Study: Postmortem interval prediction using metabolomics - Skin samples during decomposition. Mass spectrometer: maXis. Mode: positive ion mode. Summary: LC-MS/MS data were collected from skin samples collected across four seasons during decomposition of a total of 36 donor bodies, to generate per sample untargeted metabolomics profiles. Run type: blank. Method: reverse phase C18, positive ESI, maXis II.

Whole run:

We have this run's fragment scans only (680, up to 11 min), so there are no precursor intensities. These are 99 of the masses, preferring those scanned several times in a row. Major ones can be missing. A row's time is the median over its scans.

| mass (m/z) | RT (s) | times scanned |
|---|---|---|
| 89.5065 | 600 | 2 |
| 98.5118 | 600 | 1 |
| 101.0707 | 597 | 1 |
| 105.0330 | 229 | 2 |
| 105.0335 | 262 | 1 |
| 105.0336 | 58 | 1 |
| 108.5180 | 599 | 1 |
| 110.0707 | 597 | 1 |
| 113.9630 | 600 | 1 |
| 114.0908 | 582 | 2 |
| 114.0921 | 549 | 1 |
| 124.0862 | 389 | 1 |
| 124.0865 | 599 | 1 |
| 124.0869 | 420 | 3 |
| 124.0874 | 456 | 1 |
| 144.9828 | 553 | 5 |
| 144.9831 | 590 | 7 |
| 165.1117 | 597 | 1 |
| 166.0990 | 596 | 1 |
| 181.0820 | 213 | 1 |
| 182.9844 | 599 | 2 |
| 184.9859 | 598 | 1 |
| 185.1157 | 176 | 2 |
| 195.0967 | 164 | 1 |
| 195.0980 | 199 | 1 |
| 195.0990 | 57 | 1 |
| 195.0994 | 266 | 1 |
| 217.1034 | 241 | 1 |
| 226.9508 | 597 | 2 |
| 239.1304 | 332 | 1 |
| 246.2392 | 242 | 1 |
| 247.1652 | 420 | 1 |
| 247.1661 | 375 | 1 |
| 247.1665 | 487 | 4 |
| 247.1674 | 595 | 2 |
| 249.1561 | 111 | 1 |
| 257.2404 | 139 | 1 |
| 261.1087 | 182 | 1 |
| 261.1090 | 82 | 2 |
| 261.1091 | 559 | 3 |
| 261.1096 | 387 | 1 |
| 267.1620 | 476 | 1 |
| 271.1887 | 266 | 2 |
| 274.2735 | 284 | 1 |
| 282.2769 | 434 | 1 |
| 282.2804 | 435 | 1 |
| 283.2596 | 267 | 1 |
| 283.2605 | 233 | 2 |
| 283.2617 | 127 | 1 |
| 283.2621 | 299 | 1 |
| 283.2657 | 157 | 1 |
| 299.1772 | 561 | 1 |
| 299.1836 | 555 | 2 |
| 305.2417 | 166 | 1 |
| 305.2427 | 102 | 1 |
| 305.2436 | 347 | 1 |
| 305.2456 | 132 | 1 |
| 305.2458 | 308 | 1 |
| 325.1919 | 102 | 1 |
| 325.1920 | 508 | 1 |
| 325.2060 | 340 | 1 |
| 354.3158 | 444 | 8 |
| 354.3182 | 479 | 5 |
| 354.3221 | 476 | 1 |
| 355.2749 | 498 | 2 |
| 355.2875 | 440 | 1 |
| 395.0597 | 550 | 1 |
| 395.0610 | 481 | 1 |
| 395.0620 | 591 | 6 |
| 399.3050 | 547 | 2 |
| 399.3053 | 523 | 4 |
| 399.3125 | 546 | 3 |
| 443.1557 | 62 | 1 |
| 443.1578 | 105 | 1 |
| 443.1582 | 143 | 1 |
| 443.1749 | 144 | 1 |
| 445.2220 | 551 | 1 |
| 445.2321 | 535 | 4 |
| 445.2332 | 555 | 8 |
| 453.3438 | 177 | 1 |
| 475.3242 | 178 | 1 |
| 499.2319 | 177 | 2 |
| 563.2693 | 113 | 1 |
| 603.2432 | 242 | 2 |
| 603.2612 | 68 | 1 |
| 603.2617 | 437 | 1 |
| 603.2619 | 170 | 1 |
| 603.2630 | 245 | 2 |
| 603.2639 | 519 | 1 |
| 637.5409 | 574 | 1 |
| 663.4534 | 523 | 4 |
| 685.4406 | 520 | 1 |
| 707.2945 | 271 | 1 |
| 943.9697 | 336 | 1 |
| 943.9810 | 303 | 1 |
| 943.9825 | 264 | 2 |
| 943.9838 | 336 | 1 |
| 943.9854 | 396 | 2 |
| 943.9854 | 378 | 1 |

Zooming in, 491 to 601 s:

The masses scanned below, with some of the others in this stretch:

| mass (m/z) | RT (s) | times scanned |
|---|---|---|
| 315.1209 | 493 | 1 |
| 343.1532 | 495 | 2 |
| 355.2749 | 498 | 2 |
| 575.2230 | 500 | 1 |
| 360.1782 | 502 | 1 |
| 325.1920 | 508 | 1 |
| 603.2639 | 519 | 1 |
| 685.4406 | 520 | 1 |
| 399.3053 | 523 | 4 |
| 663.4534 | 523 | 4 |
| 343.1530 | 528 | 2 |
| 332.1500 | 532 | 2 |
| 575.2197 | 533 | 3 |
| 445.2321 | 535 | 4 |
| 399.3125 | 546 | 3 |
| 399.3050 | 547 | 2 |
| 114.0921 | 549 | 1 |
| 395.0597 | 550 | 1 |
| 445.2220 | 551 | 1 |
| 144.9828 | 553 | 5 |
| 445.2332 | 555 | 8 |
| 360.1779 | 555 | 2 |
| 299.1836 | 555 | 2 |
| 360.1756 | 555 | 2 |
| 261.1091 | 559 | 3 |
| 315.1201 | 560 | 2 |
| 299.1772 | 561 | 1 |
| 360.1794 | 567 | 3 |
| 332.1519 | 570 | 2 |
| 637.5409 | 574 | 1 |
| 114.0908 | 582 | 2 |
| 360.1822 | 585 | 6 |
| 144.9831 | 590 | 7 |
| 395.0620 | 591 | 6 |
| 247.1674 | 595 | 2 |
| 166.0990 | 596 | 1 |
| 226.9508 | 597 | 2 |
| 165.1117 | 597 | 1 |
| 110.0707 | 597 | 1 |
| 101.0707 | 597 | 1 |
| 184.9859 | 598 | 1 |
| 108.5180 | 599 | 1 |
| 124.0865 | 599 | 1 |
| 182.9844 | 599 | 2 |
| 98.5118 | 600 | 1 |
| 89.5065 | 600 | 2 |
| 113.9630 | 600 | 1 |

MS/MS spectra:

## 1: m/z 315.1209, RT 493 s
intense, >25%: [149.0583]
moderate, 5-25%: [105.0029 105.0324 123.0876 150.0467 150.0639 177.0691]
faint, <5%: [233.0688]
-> Likely Diethylene glycol dibenzoate, O=C(OCCOCCOC(=O)c1ccccc1)c1ccccc1 (C18H18O5, [M+H]+).
Peak formulas, by exact mass: 105.0324 C7H5O+ benzoyl; 149.0583 C9H9O2+ (piece *CCOC(=O)c1ccccc1); 177.0691 C14H9+
Ranked candidates for C18H18O5 [M+H]+: 0.83 Diethylene glycol dibenzoate, O=C(OCCOCCOC(=O)c1ccccc1)c1ccccc1; 0.17 other

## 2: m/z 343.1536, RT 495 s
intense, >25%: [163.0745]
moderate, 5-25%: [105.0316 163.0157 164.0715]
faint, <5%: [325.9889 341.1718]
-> [M+H]+ of C20H22O5; best candidate, uncertain: Di(propylene glycol) dibenzoate, CC(COCC(C)OC(=O)c1ccccc1)OC(=O)c1ccccc1. This scan alone may not settle the call.
Peak formulas, by exact mass: 163.0745 C10H11O2+
Ranked candidates for C20H22O5 [M+H]+: 0.61 Di(propylene glycol) dibenzoate, CC(COCC(C)OC(=O)c1ccccc1)OC(=O)c1ccccc1; 0.04 2-(2-benzoyloxypropoxy)propyl benzoate, CC(COC(=O)c1ccccc1)OCC(C)OC(=O)c1ccccc1; 0.35 other

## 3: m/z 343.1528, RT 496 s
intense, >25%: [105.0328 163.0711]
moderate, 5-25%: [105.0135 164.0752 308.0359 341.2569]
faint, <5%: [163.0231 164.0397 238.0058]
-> Composition C20H23O5+; not identified further. This scan alone may not settle the call. Some main peaks are unassigned, so the spectrum may be mixed.

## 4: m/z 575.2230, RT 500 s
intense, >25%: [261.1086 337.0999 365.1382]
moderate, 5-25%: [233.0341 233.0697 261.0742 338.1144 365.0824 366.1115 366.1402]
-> Ion C31H36NaO9+, likely [M+Na]+ of C31H36O9; structure open.
Peak formulas, by exact mass: 261.1086 C13H18NaO4+; 365.0824 C15H18NaO9+

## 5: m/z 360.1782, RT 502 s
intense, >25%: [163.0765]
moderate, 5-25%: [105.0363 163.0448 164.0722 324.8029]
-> Best ion formula, uncertain: C20H26NO5+.
Peak formulas, by exact mass: 163.0765 C10H11O2+; 164.0722 C9H10NO2+

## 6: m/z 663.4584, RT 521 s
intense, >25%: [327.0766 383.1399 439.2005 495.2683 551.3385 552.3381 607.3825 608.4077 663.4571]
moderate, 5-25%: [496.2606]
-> Composition C42H64O4P+; not identified further. This scan alone may not settle the call.
Peak formulas, by exact mass: 327.0766 C18H16O4P+; 383.1399 C22H24O4P+; 439.2005 C26H32O4P+; 495.2683 C30H40O4P+; 663.4571 precursor
Ranked candidates for C42H63O4P [M+H]+: 0.15 Tris(2,4-di-tert-butylphenyl)phosphate, CC(C)(C)c1ccc(OP(=O)(Oc2ccc(C(C)(C)C)cc2C(C)(C)C)Oc2ccc(C(C)(C)C)cc2C(C)(C)C)c(C(C)(C)C)c1; 0.04 tris(2,6-ditert-butylphenyl) phosphate, CC(C)(C)c1cccc(C(C)(C)C)c1OP(=O)(Oc1c(C(C)(C)C)cccc1C(C)(C)C)Oc1c(C(C)(C)C)cccc1C(C)(C)C; 0.03 tris(2,5-ditert-butylphenyl) phosphate, CC(C)(C)c1ccc(C(C)(C)C)c(OP(=O)(Oc2cc(C(C)(C)C)ccc2C(C)(C)C)Oc2cc(C(C)(C)C)ccc2C(C)(C)C)c1; 0.78 other

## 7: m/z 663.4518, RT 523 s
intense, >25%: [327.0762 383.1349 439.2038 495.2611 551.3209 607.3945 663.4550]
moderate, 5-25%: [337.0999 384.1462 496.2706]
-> Likely Tris(2,4-di-tert-butylphenyl)phosphate, CC(C)(C)c1ccc(OP(=O)(Oc2ccc(C(C)(C)C)cc2C(C)(C)C)Oc2ccc(C(C)(C)C)cc2C(C)(C)C)c(C(C)(C)C)c1 (C42H63O4P, [M+H]+).
Peak formulas, by exact mass: 327.0762 C18H16O4P+; 439.2038 C26H32O4P+; 495.2611 C30H40O4P+; 607.3945 C38H56O4P+; 663.4550 precursor
Ranked candidates for C42H63O4P [M+H]+: 0.81 Tris(2,4-di-tert-butylphenyl)phosphate, CC(C)(C)c1ccc(OP(=O)(Oc2ccc(C(C)(C)C)cc2C(C)(C)C)Oc2ccc(C(C)(C)C)cc2C(C)(C)C)c(C(C)(C)C)c1; 0.19 other

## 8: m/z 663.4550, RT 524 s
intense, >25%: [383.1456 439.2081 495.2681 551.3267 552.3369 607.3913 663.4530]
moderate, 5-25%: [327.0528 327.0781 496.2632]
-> Ion C42H64O4P+, likely [M+H]+ of C42H63O4P; structure open. Likely class: Organic phosphoric acids and derivatives.
Peak formulas, by exact mass: 439.2081 C26H32O4P+; 495.2681 C30H40O4P+; 551.3267 C34H48O4P+; 607.3913 C38H56O4P+; 663.4530 precursor
Ranked candidates for C42H63O4P [M+H]+: 0.43 Tris(2,4-di-tert-butylphenyl)phosphate, CC(C)(C)c1ccc(OP(=O)(Oc2ccc(C(C)(C)C)cc2C(C)(C)C)Oc2ccc(C(C)(C)C)cc2C(C)(C)C)c(C(C)(C)C)c1; 0.04 tris(2,6-ditert-butylphenyl) phosphate, CC(C)(C)c1cccc(C(C)(C)C)c1OP(=O)(Oc1c(C(C)(C)C)cccc1C(C)(C)C)Oc1c(C(C)(C)C)cccc1C(C)(C)C; 0.53 other

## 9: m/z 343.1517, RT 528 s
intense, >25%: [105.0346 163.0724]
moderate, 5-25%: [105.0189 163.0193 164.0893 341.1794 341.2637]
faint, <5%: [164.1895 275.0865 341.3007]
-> Composition C20H23O5+; not identified further. This scan alone may not settle the call. Some main peaks are unassigned, so the spectrum may be mixed.

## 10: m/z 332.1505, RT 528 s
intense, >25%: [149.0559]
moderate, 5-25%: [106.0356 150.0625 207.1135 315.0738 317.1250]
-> Composition C18H22NO5+; not identified further. This scan alone may not settle the call. Some main peaks are unassigned, so the spectrum may be mixed.

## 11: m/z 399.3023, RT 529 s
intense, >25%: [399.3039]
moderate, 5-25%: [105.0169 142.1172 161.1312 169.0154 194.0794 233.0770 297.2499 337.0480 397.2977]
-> Best ion formula, uncertain: C28H40Na+. Another ion of the same compound would help confirm this.

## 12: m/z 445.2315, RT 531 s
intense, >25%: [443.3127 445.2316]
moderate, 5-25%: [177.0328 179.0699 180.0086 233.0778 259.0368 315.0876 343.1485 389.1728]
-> Best ion formula, uncertain: C20H39NaO7P+. Another ion of the same compound would help confirm this.

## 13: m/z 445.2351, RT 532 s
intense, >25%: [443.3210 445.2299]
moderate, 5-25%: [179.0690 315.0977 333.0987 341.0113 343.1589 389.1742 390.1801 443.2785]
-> Best ion formula, uncertain: C20H39NaO7P+. The call may need more than this one scan.

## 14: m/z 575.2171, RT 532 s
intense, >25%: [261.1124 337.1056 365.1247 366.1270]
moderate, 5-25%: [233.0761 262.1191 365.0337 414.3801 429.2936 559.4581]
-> Ion C31H36NaO9+, likely [M+Na]+ of C31H36O9; structure open. This scan alone may not settle the call.
Peak formulas, by exact mass: 233.0761 C11H14NaO4+

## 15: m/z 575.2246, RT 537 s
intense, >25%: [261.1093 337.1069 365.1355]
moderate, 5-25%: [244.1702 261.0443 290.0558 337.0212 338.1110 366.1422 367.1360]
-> Ion C31H36NaO9+, likely [M+Na]+ of C31H36O9; structure open.
Peak formulas, by exact mass: 261.1093 C13H18NaO4+

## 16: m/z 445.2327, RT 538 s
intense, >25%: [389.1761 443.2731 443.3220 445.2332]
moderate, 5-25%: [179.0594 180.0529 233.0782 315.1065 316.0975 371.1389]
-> Best ion formula, uncertain: C20H39NaO7P+. This scan alone may not settle the call.

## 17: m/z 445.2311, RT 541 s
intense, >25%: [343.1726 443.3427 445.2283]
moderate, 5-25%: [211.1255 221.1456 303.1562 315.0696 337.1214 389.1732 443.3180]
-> Best ion formula, uncertain: C20H39NaO7P+. This scan alone may not settle the call.

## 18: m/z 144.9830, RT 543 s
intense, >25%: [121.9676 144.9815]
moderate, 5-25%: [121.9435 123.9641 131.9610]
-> Composition C5H2N2NaS+; not identified further. This scan alone may not settle the call. Some main peaks are unassigned, so the spectrum may be mixed.

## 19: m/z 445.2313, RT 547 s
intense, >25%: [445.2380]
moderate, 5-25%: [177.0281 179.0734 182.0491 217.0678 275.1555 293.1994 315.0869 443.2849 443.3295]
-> Best ion formula, uncertain: C20H39NaO7P+. This scan alone may not settle the call.

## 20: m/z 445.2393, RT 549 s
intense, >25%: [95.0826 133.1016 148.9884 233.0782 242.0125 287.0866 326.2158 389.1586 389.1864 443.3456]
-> Small ions: 133.1016 C10H13+.

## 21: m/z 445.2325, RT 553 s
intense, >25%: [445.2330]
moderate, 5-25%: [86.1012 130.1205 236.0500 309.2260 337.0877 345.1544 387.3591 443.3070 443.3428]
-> Best ion formula, uncertain: C20H39NaO7P+. This scan alone may not settle the call.

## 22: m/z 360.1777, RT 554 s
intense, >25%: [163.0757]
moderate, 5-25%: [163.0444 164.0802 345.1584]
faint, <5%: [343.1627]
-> [M+NH4]+ of C20H22O5; a weak lead is Di(propylene glycol) dibenzoate, CC(COCC(C)OC(=O)c1ccccc1)OC(=O)c1ccccc1 or something close to it. This scan alone may not settle the call.
Peak formulas, by exact mass: 163.0757 C10H11O2+
Ranked candidates for C20H22O5 [M+NH4]+: 0.26 Di(propylene glycol) dibenzoate, CC(COCC(C)OC(=O)c1ccccc1)OC(=O)c1ccccc1; 0.09 2-(2-benzoyloxypropoxy)propyl benzoate, CC(COC(=O)c1ccccc1)OCC(C)OC(=O)c1ccccc1; 0.08 2-(1-benzoyloxypropan-2-yloxy)propyl benzoate, CC(COC(=O)c1ccccc1)OC(C)COC(=O)c1ccccc1; 0.06 3-(3-benzoyloxypropoxy)propyl benzoate, O=C(OCCCOCCCOC(=O)c1ccccc1)c1ccccc1; 0.51 other

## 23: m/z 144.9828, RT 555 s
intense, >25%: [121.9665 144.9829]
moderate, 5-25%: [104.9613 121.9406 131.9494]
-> Best ion formula, uncertain: C5H2N2NaS+. This scan alone may not settle the call.

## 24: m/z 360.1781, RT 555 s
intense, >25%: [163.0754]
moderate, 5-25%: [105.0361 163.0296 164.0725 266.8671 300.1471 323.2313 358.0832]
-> [M+NH4]+ of C20H22O5; probably Di(propylene glycol) dibenzoate, CC(COCC(C)OC(=O)c1ccccc1)OC(=O)c1ccccc1 or a near isomer. This scan alone may not settle the call.
Peak formulas, by exact mass: 163.0754 C10H11O2+; 164.0725 C9H10NO2+
Ranked candidates for C20H22O5 [M+NH4]+: 0.46 Di(propylene glycol) dibenzoate, CC(COCC(C)OC(=O)c1ccccc1)OC(=O)c1ccccc1; 0.19 2-(2-benzoyloxypropoxy)propyl benzoate, CC(COC(=O)c1ccccc1)OCC(C)OC(=O)c1ccccc1; 0.09 2-(1-benzoyloxypropan-2-yloxy)propyl benzoate, CC(COC(=O)c1ccccc1)OC(C)COC(=O)c1ccccc1; 0.08 3-(3-benzoyloxypropoxy)propyl benzoate, O=C(OCCCOCCCOC(=O)c1ccccc1)c1ccccc1; 0.18 other

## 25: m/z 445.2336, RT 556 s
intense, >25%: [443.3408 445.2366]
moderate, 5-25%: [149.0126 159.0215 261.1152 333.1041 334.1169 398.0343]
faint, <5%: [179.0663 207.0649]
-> Best ion formula, uncertain: C20H39NaO7P+. This scan alone may not settle the call.

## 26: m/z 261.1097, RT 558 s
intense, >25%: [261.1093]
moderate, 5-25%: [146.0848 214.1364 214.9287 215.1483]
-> Best ion formula, uncertain: C13H18NaO4+. Another ion of the same compound would help confirm this.

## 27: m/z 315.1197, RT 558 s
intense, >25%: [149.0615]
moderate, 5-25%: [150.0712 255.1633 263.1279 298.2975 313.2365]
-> [M+H]+ of C18H18O5; best candidate, uncertain: Diethylene glycol dibenzoate, O=C(OCCOCCOC(=O)c1ccccc1)c1ccccc1. This scan alone may not settle the call.
Peak formulas, by exact mass: 149.0615 C9H9O2+
Ranked candidates for C18H18O5 [M+H]+: 0.59 Diethylene glycol dibenzoate, O=C(OCCOCCOC(=O)c1ccccc1)c1ccccc1; 0.41 other

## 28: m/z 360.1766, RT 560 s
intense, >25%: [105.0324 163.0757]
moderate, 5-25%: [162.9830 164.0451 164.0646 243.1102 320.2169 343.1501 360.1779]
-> [M+NH4]+ of C20H22O5; a weak lead is Di(propylene glycol) dibenzoate, CC(COCC(C)OC(=O)c1ccccc1)OC(=O)c1ccccc1 or something close to it.
Peak formulas, by exact mass: 105.0324 C7H5O+; 163.0757 C10H11O2+; 360.1779 precursor
Ranked candidates for C20H22O5 [M+NH4]+: 0.27 Di(propylene glycol) dibenzoate, CC(COCC(C)OC(=O)c1ccccc1)OC(=O)c1ccccc1; 0.73 other

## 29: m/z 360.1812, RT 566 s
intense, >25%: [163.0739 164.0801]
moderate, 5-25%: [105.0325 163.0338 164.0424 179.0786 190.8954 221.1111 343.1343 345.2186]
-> Composition C20H26NO5+; not identified further. This scan alone may not settle the call.
Peak formulas, by exact mass: 105.0325 C7H5O+; 163.0739 C10H11O2+
Ranked candidates for C20H22O5 [M+NH4]+: 0.25 Di(propylene glycol) dibenzoate, CC(COCC(C)OC(=O)c1ccccc1)OC(=O)c1ccccc1; 0.75 other

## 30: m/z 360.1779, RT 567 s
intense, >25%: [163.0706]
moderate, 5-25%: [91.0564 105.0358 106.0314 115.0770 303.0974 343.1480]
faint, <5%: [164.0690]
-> Composition C20H26NO5+; not identified further. This scan alone may not settle the call. Some main peaks are unassigned, so the spectrum may be mixed.

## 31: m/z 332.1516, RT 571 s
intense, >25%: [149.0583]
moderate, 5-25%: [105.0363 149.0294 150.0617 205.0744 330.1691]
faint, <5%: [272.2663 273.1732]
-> Composition C18H22NO5+; not identified further. This scan alone may not settle the call.
Peak formulas, by exact mass: 149.0583 C9H9O2+

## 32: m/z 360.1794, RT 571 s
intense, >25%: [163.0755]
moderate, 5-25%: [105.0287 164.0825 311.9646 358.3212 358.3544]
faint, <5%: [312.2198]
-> [M+NH4]+ of C20H22O5; a weak lead is Di(propylene glycol) dibenzoate, CC(COCC(C)OC(=O)c1ccccc1)OC(=O)c1ccccc1 or something close to it. Likely class: Benzene and substituted derivatives. This scan alone may not settle the call.
Peak formulas, by exact mass: 163.0755 C10H11O2+
Ranked candidates for C20H22O5 [M+NH4]+: 0.42 Di(propylene glycol) dibenzoate, CC(COCC(C)OC(=O)c1ccccc1)OC(=O)c1ccccc1; 0.14 2-(2-benzoyloxypropoxy)propyl benzoate, CC(COC(=O)c1ccccc1)OCC(C)OC(=O)c1ccccc1; 0.09 2-(1-benzoyloxypropan-2-yloxy)propyl benzoate, CC(COC(=O)c1ccccc1)OC(C)COC(=O)c1ccccc1; 0.07 3-(3-benzoyloxypropoxy)propyl benzoate, O=C(OCCCOCCCOC(=O)c1ccccc1)c1ccccc1; 0.28 other

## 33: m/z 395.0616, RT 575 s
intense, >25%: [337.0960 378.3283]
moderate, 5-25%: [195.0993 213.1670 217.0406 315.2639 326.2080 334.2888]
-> Ranked ion formulas (unconfirmed): C18H23BrF2K+ 0.87. The first would be C18H23BrF2 as [M+K]+. Assuming C18H23BrF2K+: fragment formulas: 337.0960 C18H23BrF+, 195.0993 C12H13F2+.

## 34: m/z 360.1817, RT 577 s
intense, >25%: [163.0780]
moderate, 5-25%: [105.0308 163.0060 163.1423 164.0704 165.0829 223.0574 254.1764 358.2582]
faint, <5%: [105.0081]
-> Composition C20H26NO5+; not identified further. This scan alone may not settle the call. Some main peaks are unassigned, so the spectrum may be mixed.

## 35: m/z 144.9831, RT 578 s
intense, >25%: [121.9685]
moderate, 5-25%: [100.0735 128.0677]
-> Best ion formula, uncertain: C5H2N2NaS+. Some main peaks are unassigned, so the spectrum may be mixed.

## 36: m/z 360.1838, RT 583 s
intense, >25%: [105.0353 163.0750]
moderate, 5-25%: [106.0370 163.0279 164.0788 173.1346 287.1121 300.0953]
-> [M+NH4]+ of C20H22O5; best candidate, uncertain: Di(propylene glycol) dibenzoate, CC(COCC(C)OC(=O)c1ccccc1)OC(=O)c1ccccc1.
Peak formulas, by exact mass: 105.0353 C7H5O+; 163.0750 C10H11O2+
Ranked candidates for C20H22O5 [M+NH4]+: 0.62 Di(propylene glycol) dibenzoate, CC(COCC(C)OC(=O)c1ccccc1)OC(=O)c1ccccc1; 0.14 2-(2-benzoyloxypropoxy)propyl benzoate, CC(COC(=O)c1ccccc1)OCC(C)OC(=O)c1ccccc1; 0.06 2-(1-benzoyloxypropan-2-yloxy)propyl benzoate, CC(COC(=O)c1ccccc1)OC(C)COC(=O)c1ccccc1; 0.04 3-(3-benzoyloxypropoxy)propyl benzoate, O=C(OCCCOCCCOC(=O)c1ccccc1)c1ccccc1; 0.14 other

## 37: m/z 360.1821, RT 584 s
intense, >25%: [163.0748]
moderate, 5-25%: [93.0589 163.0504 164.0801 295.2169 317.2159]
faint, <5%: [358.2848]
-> [M+NH4]+ of C20H22O5; a weak lead is Di(propylene glycol) dibenzoate, CC(COCC(C)OC(=O)c1ccccc1)OC(=O)c1ccccc1 or something close to it. This scan alone may not settle the call.
Peak formulas, by exact mass: 163.0748 C10H11O2+
Ranked candidates for C20H22O5 [M+NH4]+: 0.23 Di(propylene glycol) dibenzoate, CC(COCC(C)OC(=O)c1ccccc1)OC(=O)c1ccccc1; 0.08 2-(2-benzoyloxypropoxy)propyl benzoate, CC(COC(=O)c1ccccc1)OCC(C)OC(=O)c1ccccc1; 0.07 2-(1-benzoyloxypropan-2-yloxy)propyl benzoate, CC(COC(=O)c1ccccc1)OC(C)COC(=O)c1ccccc1; 0.06 3-(3-benzoyloxypropoxy)propyl benzoate, O=C(OCCCOCCCOC(=O)c1ccccc1)c1ccccc1; 0.56 other

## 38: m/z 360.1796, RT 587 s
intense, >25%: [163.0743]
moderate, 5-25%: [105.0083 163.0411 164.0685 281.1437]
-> Best ion formula, uncertain: C20H26NO5+.
Peak formulas, by exact mass: 163.0743 C10H11O2+

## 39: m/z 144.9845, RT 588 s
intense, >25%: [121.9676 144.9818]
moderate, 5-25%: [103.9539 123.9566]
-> Likely inorganic or metal-containing ion. This scan alone may not settle the call.

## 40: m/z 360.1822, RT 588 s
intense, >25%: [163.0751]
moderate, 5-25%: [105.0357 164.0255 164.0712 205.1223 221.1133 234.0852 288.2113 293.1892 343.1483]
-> [M+NH4]+ of C20H22O5; best candidate, uncertain: Di(propylene glycol) dibenzoate, CC(COCC(C)OC(=O)c1ccccc1)OC(=O)c1ccccc1. Likely class: Benzene and substituted derivatives.
Peak formulas, by exact mass: 163.0751 C10H11O2+; 164.0712 C9H10NO2+; 205.1223 C13H17O2+
Ranked candidates for C20H22O5 [M+NH4]+: 0.58 Di(propylene glycol) dibenzoate, CC(COCC(C)OC(=O)c1ccccc1)OC(=O)c1ccccc1; 0.12 2-(2-benzoyloxypropoxy)propyl benzoate, CC(COC(=O)c1ccccc1)OCC(C)OC(=O)c1ccccc1; 0.06 2-(1-benzoyloxypropan-2-yloxy)propyl benzoate, CC(COC(=O)c1ccccc1)OC(C)COC(=O)c1ccccc1; 0.04 3-(3-benzoyloxypropoxy)propyl benzoate, O=C(OCCCOCCCOC(=O)c1ccccc1)c1ccccc1; 0.20 other

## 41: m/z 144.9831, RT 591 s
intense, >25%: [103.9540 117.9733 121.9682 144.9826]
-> Best ion formula, uncertain: C5H2N2NaS+.

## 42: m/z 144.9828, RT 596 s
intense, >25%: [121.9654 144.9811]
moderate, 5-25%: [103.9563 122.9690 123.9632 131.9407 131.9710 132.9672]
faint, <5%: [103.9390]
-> Likely inorganic or metal-containing ion.

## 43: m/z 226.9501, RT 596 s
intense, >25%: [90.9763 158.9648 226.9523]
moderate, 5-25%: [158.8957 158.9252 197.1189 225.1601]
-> Likely salt cluster ion.

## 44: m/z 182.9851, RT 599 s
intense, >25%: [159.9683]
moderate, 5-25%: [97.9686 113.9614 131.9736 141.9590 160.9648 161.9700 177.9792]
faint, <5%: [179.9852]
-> Likely inorganic or metal-containing ion.

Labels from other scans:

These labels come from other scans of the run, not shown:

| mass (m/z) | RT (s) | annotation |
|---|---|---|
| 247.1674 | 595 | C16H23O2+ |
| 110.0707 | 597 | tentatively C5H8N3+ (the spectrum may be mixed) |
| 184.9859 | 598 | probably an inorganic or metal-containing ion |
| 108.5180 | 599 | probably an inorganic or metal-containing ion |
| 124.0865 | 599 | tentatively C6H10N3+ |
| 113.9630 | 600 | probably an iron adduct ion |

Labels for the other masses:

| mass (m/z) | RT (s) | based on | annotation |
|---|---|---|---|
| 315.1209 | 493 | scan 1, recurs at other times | likely Diethylene glycol dibenzoate, C18H18O5 [M+H]+, usually a lab contaminant (perhaps background, or a peak's tail) |
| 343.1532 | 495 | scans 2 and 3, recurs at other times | tentatively Di(propylene glycol) dibenzoate, C20H22O5 [M+H]+, usually a lab contaminant (perhaps background, or a peak's tail) |
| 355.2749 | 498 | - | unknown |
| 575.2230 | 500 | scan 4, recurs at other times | probably C31H36O9 [M+Na]+ (perhaps background, or a peak's tail) |
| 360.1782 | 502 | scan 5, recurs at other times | tentatively C20H26NO5+ (perhaps background, or a peak's tail) |
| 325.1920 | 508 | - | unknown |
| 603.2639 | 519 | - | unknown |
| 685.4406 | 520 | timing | probably [M+Na]+ of the molecule that gives 663.4534 (likely Tris(2,4-di-tert-butylphenyl)phosphate), usually a lab contaminant |
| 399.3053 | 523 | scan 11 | tentatively C28H40Na+ |
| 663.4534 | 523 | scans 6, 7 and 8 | likely Tris(2,4-di-tert-butylphenyl)phosphate, C42H63O4P [M+H]+, usually a lab contaminant |
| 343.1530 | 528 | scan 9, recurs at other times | probably C20H23O5+ (the spectrum may be mixed) (perhaps background, or a peak's tail) |
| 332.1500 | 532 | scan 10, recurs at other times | probably C18H22NO5+ (the spectrum may be mixed) (perhaps background, or a peak's tail) |
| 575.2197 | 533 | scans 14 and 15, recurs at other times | probably C31H36O9 [M+Na]+ (perhaps background, or a peak's tail) |
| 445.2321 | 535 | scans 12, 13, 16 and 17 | tentatively C20H39NaO7P+ |
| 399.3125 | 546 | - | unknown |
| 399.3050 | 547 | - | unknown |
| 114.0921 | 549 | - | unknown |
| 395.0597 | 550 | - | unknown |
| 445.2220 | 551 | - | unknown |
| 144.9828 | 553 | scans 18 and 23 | probably C5H2N2NaS+ (the spectrum may be mixed) |
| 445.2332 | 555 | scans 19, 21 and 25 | tentatively C20H39NaO7P+ |
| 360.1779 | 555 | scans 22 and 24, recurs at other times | likely Di(propylene glycol) dibenzoate or an isomer, C20H22O5 [M+NH4]+, usually a lab contaminant (perhaps background, or a peak's tail) |
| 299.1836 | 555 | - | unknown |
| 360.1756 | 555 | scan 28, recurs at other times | tentatively Di(propylene glycol) dibenzoate or an isomer, C20H22O5 [M+NH4]+, usually a lab contaminant (perhaps background, or a peak's tail) |
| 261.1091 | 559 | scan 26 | tentatively C13H18NaO4+ |
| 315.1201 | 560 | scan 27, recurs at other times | tentatively Diethylene glycol dibenzoate, C18H18O5 [M+H]+, usually a lab contaminant (perhaps background, or a peak's tail) |
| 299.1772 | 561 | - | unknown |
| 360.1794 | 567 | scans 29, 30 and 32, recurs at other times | tentatively Di(propylene glycol) dibenzoate or an isomer, C20H22O5 [M+NH4]+, usually a lab contaminant (perhaps background, or a peak's tail) |
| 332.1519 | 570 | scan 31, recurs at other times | probably C18H22NO5+ (perhaps background, or a peak's tail) |
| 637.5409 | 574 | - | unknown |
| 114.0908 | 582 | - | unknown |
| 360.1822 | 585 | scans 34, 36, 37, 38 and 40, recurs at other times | tentatively Di(propylene glycol) dibenzoate, C20H22O5 [M+NH4]+, usually a lab contaminant (perhaps background, or a peak's tail) |
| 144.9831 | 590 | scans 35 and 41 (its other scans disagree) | tentatively C5H2N2NaS+ (the spectrum may be mixed) |
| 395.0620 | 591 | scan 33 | unknown |
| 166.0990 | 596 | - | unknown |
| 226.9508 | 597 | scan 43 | probably a salt cluster ion |
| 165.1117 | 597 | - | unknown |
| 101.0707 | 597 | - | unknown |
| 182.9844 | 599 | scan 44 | probably an inorganic or metal-containing ion |
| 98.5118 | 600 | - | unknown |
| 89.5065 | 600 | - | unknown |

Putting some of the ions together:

- At 523 s, 2 masses probably come from one molecule, likely Tris(2,4-di-tert-butylphenyl)phosphate (C42H63O4P), usually a lab contaminant: 663.4534 [M+H]+ and 685.4406 [M+Na]+.